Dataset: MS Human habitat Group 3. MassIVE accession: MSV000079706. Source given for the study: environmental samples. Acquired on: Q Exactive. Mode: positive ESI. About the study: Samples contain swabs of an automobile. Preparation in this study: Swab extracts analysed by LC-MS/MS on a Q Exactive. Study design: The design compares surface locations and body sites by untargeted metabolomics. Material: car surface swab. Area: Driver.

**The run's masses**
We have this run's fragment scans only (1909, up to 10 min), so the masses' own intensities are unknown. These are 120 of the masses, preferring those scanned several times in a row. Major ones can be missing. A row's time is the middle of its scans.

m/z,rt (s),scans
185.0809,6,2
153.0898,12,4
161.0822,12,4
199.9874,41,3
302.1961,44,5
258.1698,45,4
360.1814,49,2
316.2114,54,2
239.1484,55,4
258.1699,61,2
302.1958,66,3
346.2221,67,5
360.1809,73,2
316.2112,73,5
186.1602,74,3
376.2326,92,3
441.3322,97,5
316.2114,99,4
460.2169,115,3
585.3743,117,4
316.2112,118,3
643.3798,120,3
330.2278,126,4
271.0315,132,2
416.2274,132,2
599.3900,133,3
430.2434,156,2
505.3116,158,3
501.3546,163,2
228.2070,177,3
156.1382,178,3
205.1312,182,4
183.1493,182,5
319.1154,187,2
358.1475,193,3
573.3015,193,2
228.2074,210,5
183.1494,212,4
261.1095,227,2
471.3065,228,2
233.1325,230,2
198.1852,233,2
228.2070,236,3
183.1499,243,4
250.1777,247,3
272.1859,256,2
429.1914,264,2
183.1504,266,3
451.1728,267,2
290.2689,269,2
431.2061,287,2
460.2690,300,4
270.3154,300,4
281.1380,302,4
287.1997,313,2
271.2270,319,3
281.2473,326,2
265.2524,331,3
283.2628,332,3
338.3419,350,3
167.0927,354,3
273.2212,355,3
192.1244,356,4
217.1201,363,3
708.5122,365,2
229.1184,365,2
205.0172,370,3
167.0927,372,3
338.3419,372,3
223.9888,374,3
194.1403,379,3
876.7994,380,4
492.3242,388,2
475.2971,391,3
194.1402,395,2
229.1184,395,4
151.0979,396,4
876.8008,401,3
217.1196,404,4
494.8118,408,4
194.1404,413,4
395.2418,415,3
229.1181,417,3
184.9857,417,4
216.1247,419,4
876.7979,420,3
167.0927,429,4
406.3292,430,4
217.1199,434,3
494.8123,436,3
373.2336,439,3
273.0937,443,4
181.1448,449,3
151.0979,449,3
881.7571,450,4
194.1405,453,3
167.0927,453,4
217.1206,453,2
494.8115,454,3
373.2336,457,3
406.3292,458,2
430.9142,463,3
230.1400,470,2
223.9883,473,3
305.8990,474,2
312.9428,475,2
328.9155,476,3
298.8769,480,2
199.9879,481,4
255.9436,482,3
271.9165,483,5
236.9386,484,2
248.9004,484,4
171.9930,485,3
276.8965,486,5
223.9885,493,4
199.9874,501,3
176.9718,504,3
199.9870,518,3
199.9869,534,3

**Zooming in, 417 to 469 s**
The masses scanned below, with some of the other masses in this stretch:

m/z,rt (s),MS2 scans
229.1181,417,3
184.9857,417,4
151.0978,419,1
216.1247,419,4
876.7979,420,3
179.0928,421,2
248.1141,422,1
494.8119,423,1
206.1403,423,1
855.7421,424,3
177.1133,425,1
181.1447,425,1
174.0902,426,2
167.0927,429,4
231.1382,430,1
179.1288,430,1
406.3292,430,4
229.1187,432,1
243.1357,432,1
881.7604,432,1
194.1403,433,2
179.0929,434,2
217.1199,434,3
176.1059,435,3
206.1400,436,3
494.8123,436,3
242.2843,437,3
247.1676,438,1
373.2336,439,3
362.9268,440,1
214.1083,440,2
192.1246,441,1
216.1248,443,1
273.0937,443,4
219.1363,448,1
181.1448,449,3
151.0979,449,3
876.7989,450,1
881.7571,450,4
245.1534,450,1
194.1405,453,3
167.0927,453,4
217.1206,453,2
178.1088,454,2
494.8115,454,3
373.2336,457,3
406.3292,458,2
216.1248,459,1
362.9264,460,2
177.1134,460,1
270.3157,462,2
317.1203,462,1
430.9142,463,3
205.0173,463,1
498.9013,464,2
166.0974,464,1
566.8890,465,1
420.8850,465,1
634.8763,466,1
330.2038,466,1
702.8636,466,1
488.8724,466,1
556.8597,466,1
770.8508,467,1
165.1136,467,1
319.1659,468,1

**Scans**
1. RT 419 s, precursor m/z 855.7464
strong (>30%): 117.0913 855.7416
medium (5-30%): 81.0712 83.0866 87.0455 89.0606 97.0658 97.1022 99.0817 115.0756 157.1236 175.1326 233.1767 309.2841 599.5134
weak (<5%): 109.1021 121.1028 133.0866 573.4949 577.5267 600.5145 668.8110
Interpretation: Ion formula probably C55H99O6+. The call may need more than this one scan.
Annotated peaks: m/z 855.7416 C55H99O6+ precursor | m/z 175.1326 C9H19O3+ | m/z 157.1236 C9H17O2+ | m/z 117.0913 C6H13O2+ | m/z 115.0756 C6H11O2+ | m/z 109.1021 C8H13+ | m/z 97.1022 C7H13+ | m/z 97.0658 C6H9O+ | m/z 83.0866 C6H11+

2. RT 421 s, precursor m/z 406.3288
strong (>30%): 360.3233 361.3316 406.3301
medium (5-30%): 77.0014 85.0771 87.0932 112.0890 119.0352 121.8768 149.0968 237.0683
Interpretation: Neutral losses: CH2O2 to 360.3233. By mass alone: 149.0968 C10H13O+. Ranked ion formulas (unconfirmed): C20H44N3O5+, score 0.10.

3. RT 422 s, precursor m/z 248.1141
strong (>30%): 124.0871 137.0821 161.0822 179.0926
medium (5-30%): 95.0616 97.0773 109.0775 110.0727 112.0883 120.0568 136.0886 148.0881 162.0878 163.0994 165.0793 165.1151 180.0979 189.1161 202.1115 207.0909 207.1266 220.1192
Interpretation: Ion formula probably C11H14N5O2+.
Annotated peaks: m/z 220.1192 C10H14N5O+ loss of CO | m/z 179.0926 C8H11N4O+ loss of C3H3NO | m/z 165.0793 C9H11NO2+• | m/z 161.0822 C8H9N4+ loss of C3H5NO2 | m/z 148.0881 C8H10N3+ | m/z 137.0821 C6H9N4+ | m/z 124.0871 C6H10N3+ | m/z 120.0568 C6H6N3+ | m/z 95.0616 C5H7N2+

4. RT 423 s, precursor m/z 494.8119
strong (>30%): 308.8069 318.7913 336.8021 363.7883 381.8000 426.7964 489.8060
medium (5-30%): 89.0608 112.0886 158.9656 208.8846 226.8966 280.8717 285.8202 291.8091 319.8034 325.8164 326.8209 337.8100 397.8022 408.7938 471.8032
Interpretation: Reads as inorganic or metal-containing ion.

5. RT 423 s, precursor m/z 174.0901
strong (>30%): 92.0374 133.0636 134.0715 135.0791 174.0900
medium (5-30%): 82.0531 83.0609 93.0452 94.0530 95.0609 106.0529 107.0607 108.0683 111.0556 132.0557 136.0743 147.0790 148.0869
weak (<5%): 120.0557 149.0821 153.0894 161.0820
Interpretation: By mass alone: 134.0715 C7H8N3+, 132.0557 C7H6N3+, 107.0607 C6H7N2+.

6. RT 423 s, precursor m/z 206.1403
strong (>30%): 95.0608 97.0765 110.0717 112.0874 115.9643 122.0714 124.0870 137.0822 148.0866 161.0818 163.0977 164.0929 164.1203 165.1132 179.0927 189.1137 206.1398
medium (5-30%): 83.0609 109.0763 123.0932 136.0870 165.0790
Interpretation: Ion formula probably C10H16N5+.
Annotated peaks: m/z 206.1398 C10H16N5+ precursor | m/z 189.1137 C10H13N4+ loss of NH3 | m/z 165.1132 C8H13N4+ loss of C2H3N | m/z 164.0929 C7H10N5+ loss of C3H6 | m/z 163.0977 C8H11N4+ loss of C2H5N | m/z 161.0818 C8H9N4+ loss of C2H7N | m/z 148.0866 C8H10N3+ loss of C2H6N2 | m/z 137.0822 C6H9N4+ loss of C4H7N | m/z 136.0870 C7H10N3+ loss of C3H6N2 | m/z 124.0870 C6H10N3+ loss of C4H6N2 | m/z 122.0714 C6H8N3+ loss of C4H8N2 | m/z 112.0874 C5H10N3+ loss of C5H6N2 | m/z 110.0717 C5H8N3+ loss of C5H8N2 | m/z 109.0763 C6H9N2+ loss of C4H7N3 | m/z 97.0765 C5H9N2+ | m/z 95.0608 C5H7N2+ | m/z 83.0609 C4H7N2+

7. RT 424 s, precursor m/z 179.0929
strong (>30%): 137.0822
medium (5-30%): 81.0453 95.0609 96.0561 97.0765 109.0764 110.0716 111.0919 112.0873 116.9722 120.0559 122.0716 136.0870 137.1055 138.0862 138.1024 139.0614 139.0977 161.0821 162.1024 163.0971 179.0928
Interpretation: C8H11N4O+; most likely C8H10N4O as [M+H]+. No structure assigned.
Annotated peaks: m/z 179.0928 C8H11N4O+ precursor | m/z 161.0821 C8H9N4+ loss of H2O | m/z 139.0614 C5H7N4O+ loss of C3H4 | m/z 137.0822 C6H9N4+ loss of C2H2O | m/z 136.0870 C7H10N3+ loss of HNCO | m/z 122.0716 C6H8N3+ loss of C2H3NO | m/z 120.0559 C6H6N3+ loss of C2H5NO | m/z 112.0873 C5H10N3+ loss of C3HNO | m/z 111.0919 C6H11N2+ loss of C2N2O | m/z 110.0716 C5H8N3+ loss of C3H3NO | m/z 109.0764 C6H9N2+ loss of C2H2N2O | m/z 97.0765 C5H9N2+ loss of C3H2N2O | m/z 96.0561 C4H6N3+ loss of C4H5NO | m/z 95.0609 C5H7N2+ loss of C3H4N2O | m/z 81.0453 C4H5N2+ loss of C4H6N2O

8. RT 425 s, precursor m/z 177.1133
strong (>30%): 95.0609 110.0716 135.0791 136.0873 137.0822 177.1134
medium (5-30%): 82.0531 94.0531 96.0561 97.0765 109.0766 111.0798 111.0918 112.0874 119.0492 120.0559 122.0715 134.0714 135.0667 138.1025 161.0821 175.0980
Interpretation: The ion is C9H13N4+.
Annotated peaks: m/z 177.1134 C9H13N4+ precursor | m/z 161.0821 C8H9N4+ loss of CH4 | m/z 138.1025 C7H12N3+ loss of C2HN | m/z 137.0822 C6H9N4+ loss of C3H4 | m/z 136.0873 C7H10N3+ loss of C2H3N | m/z 135.0791 C7H9N3+• | m/z 135.0667 C6H7N4+ loss of C3H6 | m/z 134.0714 C7H8N3+ loss of C2H5N | m/z 122.0715 C6H8N3+ loss of C3H5N | m/z 120.0559 C6H6N3+ loss of C3H7N | m/z 112.0874 C5H10N3+ loss of C4H3N | m/z 111.0918 C6H11N2+ loss of C3H2N2 | m/z 110.0716 C5H8N3+ loss of C4H5N | m/z 109.0766 C6H9N2+ loss of C3H4N2 | m/z 97.0765 C5H9N2+ loss of C4H4N2 | m/z 96.0561 C4H6N3+ loss of C5H7N | m/z 95.0609 C5H7N2+ loss of C4H6N2

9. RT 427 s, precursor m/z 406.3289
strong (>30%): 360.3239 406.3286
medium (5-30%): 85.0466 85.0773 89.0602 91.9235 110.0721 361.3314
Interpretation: Ion formula probably C23H45NNaO3+. A better scan would help confirm this.
Annotated peaks: m/z 406.3286 C23H45NNaO3+ precursor | m/z 360.3239 C22H43NNaO+ loss of CH2O2

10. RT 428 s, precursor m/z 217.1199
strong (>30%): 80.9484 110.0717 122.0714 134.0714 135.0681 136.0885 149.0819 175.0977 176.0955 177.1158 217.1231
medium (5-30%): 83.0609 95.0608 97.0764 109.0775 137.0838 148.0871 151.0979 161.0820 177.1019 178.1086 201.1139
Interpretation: By mass alone: 148.0871 C8H10N3+, 134.0714 C7H8N3+, 122.0714 C6H8N3+, 110.0717 C5H8N3+, 97.0764 C5H9N2+, 95.0608 C5H7N2+, 83.0609 C4H7N2+. Commonly read as 110.0717 (histidine immonium), though other structures fit.

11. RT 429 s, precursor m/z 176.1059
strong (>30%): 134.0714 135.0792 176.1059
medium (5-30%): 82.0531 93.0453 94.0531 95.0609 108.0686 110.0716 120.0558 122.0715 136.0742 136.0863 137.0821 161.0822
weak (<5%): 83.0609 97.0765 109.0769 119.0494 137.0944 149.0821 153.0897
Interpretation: By mass alone: 134.0714 C7H8N3+, 122.0715 C6H8N3+, 120.0558 C6H6N3+, 110.0716 C5H8N3+.

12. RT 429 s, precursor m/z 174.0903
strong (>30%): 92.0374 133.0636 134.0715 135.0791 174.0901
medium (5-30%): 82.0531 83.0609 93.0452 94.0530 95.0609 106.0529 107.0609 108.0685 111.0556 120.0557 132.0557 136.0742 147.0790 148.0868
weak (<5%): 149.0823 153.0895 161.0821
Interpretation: By mass alone: 134.0715 C7H8N3+, 132.0557 C7H6N3+, 120.0557 C6H6N3+, 107.0609 C6H7N2+.

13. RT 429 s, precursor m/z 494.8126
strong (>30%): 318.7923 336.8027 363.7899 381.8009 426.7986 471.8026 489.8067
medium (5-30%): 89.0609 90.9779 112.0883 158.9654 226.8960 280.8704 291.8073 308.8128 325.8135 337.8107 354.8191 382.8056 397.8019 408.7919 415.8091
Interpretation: Reads as inorganic or metal-containing ion.

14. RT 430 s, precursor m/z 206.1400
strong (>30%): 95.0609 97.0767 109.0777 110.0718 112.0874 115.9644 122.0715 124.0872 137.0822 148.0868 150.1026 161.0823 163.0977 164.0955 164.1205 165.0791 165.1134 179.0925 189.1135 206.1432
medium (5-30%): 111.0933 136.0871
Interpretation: Neutral losses: NH3 to 189.1135, C2H7N to 161.0823. By mass alone: 150.1026 C8H12N3+, 148.0868 C8H10N3+, 136.0871 C7H10N3+, 124.0872 C6H10N3+, 122.0715 C6H8N3+, 112.0874 C5H10N3+, 110.0718 C5H8N3+, 97.0767 C5H9N2+, 95.0609 C5H7N2+. Commonly read as 110.0718 (histidine immonium), though other structures fit.

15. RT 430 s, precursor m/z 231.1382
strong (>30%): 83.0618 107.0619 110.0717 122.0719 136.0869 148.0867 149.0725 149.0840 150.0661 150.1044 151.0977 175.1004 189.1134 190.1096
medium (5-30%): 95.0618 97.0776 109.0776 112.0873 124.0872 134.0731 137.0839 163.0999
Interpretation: By mass alone: 124.0872 C6H10N3+, 112.0873 C5H10N3+, 110.0717 C5H8N3+. Commonly read as 110.0717 (histidine immonium), though other structures fit.

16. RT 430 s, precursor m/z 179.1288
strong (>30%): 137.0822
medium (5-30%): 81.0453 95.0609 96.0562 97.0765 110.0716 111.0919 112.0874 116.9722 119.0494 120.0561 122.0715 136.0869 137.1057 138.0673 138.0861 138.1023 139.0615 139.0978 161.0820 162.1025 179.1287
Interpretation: The ion is C9H15N4+.
Annotated peaks: m/z 179.1287 C9H15N4+ precursor | m/z 162.1025 C9H12N3+ loss of NH3 | m/z 139.0978 C6H11N4+ loss of C3H4 | m/z 138.1023 C7H12N3+ loss of C2H3N | m/z 137.0822 C6H9N4+ loss of C3H6 | m/z 136.0869 C7H10N3+ loss of C2H5N | m/z 122.0715 C6H8N3+ loss of C3H7N | m/z 120.0561 C6H6N3+ loss of C3H9N | m/z 112.0874 C5H10N3+ loss of C4H5N | m/z 111.0919 C6H11N2+ loss of C3H4N2 | m/z 110.0716 C5H8N3+ loss of C4H7N | m/z 97.0765 C5H9N2+ loss of C4H6N2 | m/z 96.0562 C4H6N3+ loss of C5H9N | m/z 95.0609 C5H7N2+ loss of C4H8N2 | m/z 81.0453 C4H5N2+ loss of C5H10N2

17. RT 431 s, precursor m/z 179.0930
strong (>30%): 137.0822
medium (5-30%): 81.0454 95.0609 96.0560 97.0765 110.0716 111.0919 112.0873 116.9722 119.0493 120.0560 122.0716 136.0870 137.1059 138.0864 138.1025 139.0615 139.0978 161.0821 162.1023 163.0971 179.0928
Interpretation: C8H11N4O+; most likely C8H10N4O as [M+H]+. No structure assigned.
Annotated peaks: m/z 179.0928 C8H11N4O+ precursor | m/z 161.0821 C8H9N4+ loss of H2O | m/z 139.0615 C5H7N4O+ loss of C3H4 | m/z 137.0822 C6H9N4+ loss of C2H2O | m/z 136.0870 C7H10N3+ loss of HNCO | m/z 122.0716 C6H8N3+ loss of C2H3NO | m/z 120.0560 C6H6N3+ loss of C2H5NO | m/z 112.0873 C5H10N3+ loss of C3HNO | m/z 111.0919 C6H11N2+ loss of C2N2O | m/z 110.0716 C5H8N3+ loss of C3H3NO | m/z 97.0765 C5H9N2+ loss of C3H2N2O | m/z 96.0560 C4H6N3+ loss of C4H5NO | m/z 95.0609 C5H7N2+ loss of C3H4N2O | m/z 81.0454 C4H5N2+ loss of C4H6N2O

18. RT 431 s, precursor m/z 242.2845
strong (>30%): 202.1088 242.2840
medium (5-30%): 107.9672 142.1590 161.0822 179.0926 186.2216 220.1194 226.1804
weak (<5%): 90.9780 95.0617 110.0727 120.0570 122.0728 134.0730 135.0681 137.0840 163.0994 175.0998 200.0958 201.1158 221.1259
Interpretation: Ion formula probably C16H36N+. Some main peaks are unassigned, so the spectrum may be mixed.

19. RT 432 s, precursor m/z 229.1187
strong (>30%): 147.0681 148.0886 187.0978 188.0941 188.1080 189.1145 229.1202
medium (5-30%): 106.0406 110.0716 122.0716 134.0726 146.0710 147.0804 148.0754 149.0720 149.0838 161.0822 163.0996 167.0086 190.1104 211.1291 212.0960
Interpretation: Ion formula probably C11H13N6+. The call may need more than this one scan.

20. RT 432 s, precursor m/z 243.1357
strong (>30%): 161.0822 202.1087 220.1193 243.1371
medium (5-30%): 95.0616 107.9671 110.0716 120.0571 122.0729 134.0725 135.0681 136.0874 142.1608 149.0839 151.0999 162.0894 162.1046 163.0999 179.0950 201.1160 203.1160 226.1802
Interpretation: The ion is C12H15N6+. Another ion of the same compound would help confirm this.
Annotated peaks: m/z 243.1371 C12H15N6+ precursor | m/z 202.1087 C10H12N5+ loss of C2H3N | m/z 161.0822 C8H9N4+ loss of C4H6N2 | m/z 136.0874 C7H10N3+ | m/z 134.0725 C7H8N3+ | m/z 110.0716 C5H8N3+ | m/z 95.0616 C5H7N2+

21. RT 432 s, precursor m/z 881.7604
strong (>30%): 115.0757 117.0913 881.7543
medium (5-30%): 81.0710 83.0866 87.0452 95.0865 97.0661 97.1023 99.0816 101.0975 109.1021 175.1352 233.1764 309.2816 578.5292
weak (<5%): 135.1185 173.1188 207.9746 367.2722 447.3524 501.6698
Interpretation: By mass alone: 117.0913 C6H13O2+, 115.0757 C6H11O2+, 109.1021 C8H13+.

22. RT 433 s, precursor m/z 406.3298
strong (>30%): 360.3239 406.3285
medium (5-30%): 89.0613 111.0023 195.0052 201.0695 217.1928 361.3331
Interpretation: Ion formula probably C23H45NNaO3+. A better scan would help confirm this.
Annotated peaks: m/z 406.3285 C23H45NNaO3+ precursor | m/z 360.3239 C22H43NNaO+ loss of CH2O2

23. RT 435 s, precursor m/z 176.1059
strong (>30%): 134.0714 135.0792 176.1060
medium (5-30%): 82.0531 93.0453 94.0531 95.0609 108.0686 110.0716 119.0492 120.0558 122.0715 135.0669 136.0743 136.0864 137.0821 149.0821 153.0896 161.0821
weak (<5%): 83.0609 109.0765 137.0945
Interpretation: By mass alone: 135.0669 C6H7N4+, 134.0714 C7H8N3+, 122.0715 C6H8N3+, 120.0558 C6H6N3+, 110.0716 C5H8N3+.

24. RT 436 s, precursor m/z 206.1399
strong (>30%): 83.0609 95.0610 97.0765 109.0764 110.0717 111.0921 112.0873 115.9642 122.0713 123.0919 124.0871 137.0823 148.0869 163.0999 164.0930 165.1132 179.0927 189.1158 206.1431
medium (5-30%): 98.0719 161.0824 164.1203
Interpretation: Neutral losses: C3H6 to 164.0930, C2H7N to 161.0824. By mass alone: 161.0824 C8H9N4+, 148.0869 C8H10N3+, 137.0823 C6H9N4+, 124.0871 C6H10N3+, 123.0919 C7H11N2+, 122.0713 C6H8N3+, 112.0873 C5H10N3+, 111.0921 C6H11N2+, 110.0717 C5H8N3+, 109.0764 C6H9N2+, 97.0765 C5H9N2+, 95.0610 C5H7N2+, 83.0609 C4H7N2+. Commonly read as 110.0717 (histidine immonium), though other structures fit.

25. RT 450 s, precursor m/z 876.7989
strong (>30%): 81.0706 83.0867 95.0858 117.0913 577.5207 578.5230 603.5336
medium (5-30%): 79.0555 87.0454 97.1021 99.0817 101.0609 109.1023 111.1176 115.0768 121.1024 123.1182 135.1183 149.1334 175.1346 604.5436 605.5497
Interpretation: Level 3: TG 52:2 | C55H102O6 | [M+NH4]+.
Annotated peaks: m/z 605.5497 C39H73O4+ | m/z 604.5436 C39H72O4+• | m/z 577.5207 C37H69O4+ | m/z 149.1334 C11H17+ | m/z 121.1024 C9H13+ | m/z 117.0913 C6H13O2+ | m/z 111.1176 C8H15+ | m/z 109.1023 C8H13+ | m/z 101.0609 C5H9O2+ | m/z 97.1021 C7H13+ | m/z 95.0858 C7H11+ | m/z 83.0867 C6H11+ | m/z 81.0706 C6H9+

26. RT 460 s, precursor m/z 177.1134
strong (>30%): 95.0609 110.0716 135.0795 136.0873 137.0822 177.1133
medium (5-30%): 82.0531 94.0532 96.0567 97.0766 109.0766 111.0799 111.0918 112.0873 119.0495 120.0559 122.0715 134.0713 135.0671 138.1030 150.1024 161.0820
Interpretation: The ion is C9H13N4+.
Annotated peaks: m/z 177.1133 C9H13N4+ precursor | m/z 161.0820 C8H9N4+ loss of CH4 | m/z 150.1024 C8H12N3+ loss of HCN | m/z 138.1030 C7H12N3+ loss of C2HN | m/z 137.0822 C6H9N4+ loss of C3H4 | m/z 136.0873 C7H10N3+ loss of C2H3N | m/z 135.0795 C7H9N3+• | m/z 135.0671 C6H7N4+ loss of C3H6 | m/z 134.0713 C7H8N3+ loss of C2H5N | m/z 122.0715 C6H8N3+ loss of C3H5N | m/z 120.0559 C6H6N3+ loss of C3H7N | m/z 112.0873 C5H10N3+ loss of C4H3N | m/z 111.0918 C6H11N2+ loss of C3H2N2 | m/z 110.0716 C5H8N3+ loss of C4H5N | m/z 109.0766 C6H9N2+ loss of C3H4N2 | m/z 97.0766 C5H9N2+ loss of C4H4N2 | m/z 96.0567 C4H6N3+ loss of C5H7N | m/z 95.0609 C5H7N2+ loss of C4H6N2

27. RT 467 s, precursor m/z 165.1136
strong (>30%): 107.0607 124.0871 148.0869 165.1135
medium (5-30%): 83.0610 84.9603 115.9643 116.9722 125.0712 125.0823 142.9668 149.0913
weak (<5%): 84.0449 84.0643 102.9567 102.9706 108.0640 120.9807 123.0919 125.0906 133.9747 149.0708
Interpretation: The ion is C8H13N4+.
Annotated peaks: m/z 165.1135 C8H13N4+ precursor | m/z 148.0869 C8H10N3+ loss of NH3 | m/z 125.0823 C5H9N4+ loss of C3H4 | m/z 124.0871 C6H10N3+ loss of C2H3N | m/z 107.0607 C6H7N2+ loss of C2H6N2 | m/z 83.0610 C4H7N2+ loss of C4H6N2

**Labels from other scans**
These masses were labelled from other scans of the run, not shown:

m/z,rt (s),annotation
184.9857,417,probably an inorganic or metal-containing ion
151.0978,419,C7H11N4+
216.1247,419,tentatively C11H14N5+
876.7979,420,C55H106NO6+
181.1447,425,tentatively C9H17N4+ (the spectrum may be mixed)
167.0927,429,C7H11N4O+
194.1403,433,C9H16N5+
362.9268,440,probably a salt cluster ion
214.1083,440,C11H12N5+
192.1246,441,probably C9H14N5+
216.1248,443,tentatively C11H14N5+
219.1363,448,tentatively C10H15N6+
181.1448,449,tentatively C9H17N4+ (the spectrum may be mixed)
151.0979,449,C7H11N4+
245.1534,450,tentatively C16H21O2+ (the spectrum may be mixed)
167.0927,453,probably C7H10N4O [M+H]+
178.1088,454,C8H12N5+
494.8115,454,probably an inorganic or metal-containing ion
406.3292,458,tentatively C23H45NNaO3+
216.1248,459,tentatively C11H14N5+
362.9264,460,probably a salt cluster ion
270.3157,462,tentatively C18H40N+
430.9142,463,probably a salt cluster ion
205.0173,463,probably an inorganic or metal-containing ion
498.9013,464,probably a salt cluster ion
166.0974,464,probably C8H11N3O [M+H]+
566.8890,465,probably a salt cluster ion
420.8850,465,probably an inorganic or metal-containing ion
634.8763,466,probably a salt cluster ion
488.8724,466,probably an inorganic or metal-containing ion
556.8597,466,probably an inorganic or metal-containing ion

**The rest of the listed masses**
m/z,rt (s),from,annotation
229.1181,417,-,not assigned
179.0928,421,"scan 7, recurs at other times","probably C8H10N4O [M+H]+ (perhaps background, or a peak's tail)"
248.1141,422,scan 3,tentatively C11H14N5O2+
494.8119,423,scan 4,probably an inorganic or metal-containing ion
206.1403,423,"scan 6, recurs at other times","tentatively C10H16N5+ (perhaps background, or a peak's tail)"
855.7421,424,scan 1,tentatively C55H99O6+
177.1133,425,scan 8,C9H13N4+
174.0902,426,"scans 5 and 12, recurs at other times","not assigned (perhaps background, or a peak's tail)"
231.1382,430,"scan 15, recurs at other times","not assigned (perhaps background, or a peak's tail)"
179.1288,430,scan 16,C9H15N4+
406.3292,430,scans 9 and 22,tentatively C23H45NNaO3+
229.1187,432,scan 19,tentatively C11H13N6+
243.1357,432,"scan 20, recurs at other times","probably C12H15N6+ (perhaps background, or a peak's tail)"
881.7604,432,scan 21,not assigned
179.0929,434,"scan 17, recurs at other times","probably C8H10N4O [M+H]+ (perhaps background, or a peak's tail)"
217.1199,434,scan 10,not assigned
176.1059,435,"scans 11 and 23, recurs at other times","not assigned (perhaps background, or a peak's tail)"
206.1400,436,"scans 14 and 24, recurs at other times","not assigned (perhaps background, or a peak's tail)"
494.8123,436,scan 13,probably an inorganic or metal-containing ion
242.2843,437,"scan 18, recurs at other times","tentatively C16H36N+ (the spectrum may be mixed) (perhaps background, or a peak's tail)"
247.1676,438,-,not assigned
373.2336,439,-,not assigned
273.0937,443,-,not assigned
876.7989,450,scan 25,"TG 52:2, C55H102O6 [M+NH4]+"
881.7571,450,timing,probably [M+Na]+ of the molecule that gives 876.7989 (TG 52:2)
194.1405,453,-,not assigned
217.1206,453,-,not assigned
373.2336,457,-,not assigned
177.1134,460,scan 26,C9H13N4+
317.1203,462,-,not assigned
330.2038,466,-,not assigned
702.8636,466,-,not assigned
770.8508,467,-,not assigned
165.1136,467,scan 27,C8H13N4+
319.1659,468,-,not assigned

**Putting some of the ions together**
- At 450 s, 2 masses probably come from one molecule, TG 52:2 (C55H102O6): 876.7989 [M+NH4]+ and 881.7571 [M+Na]+.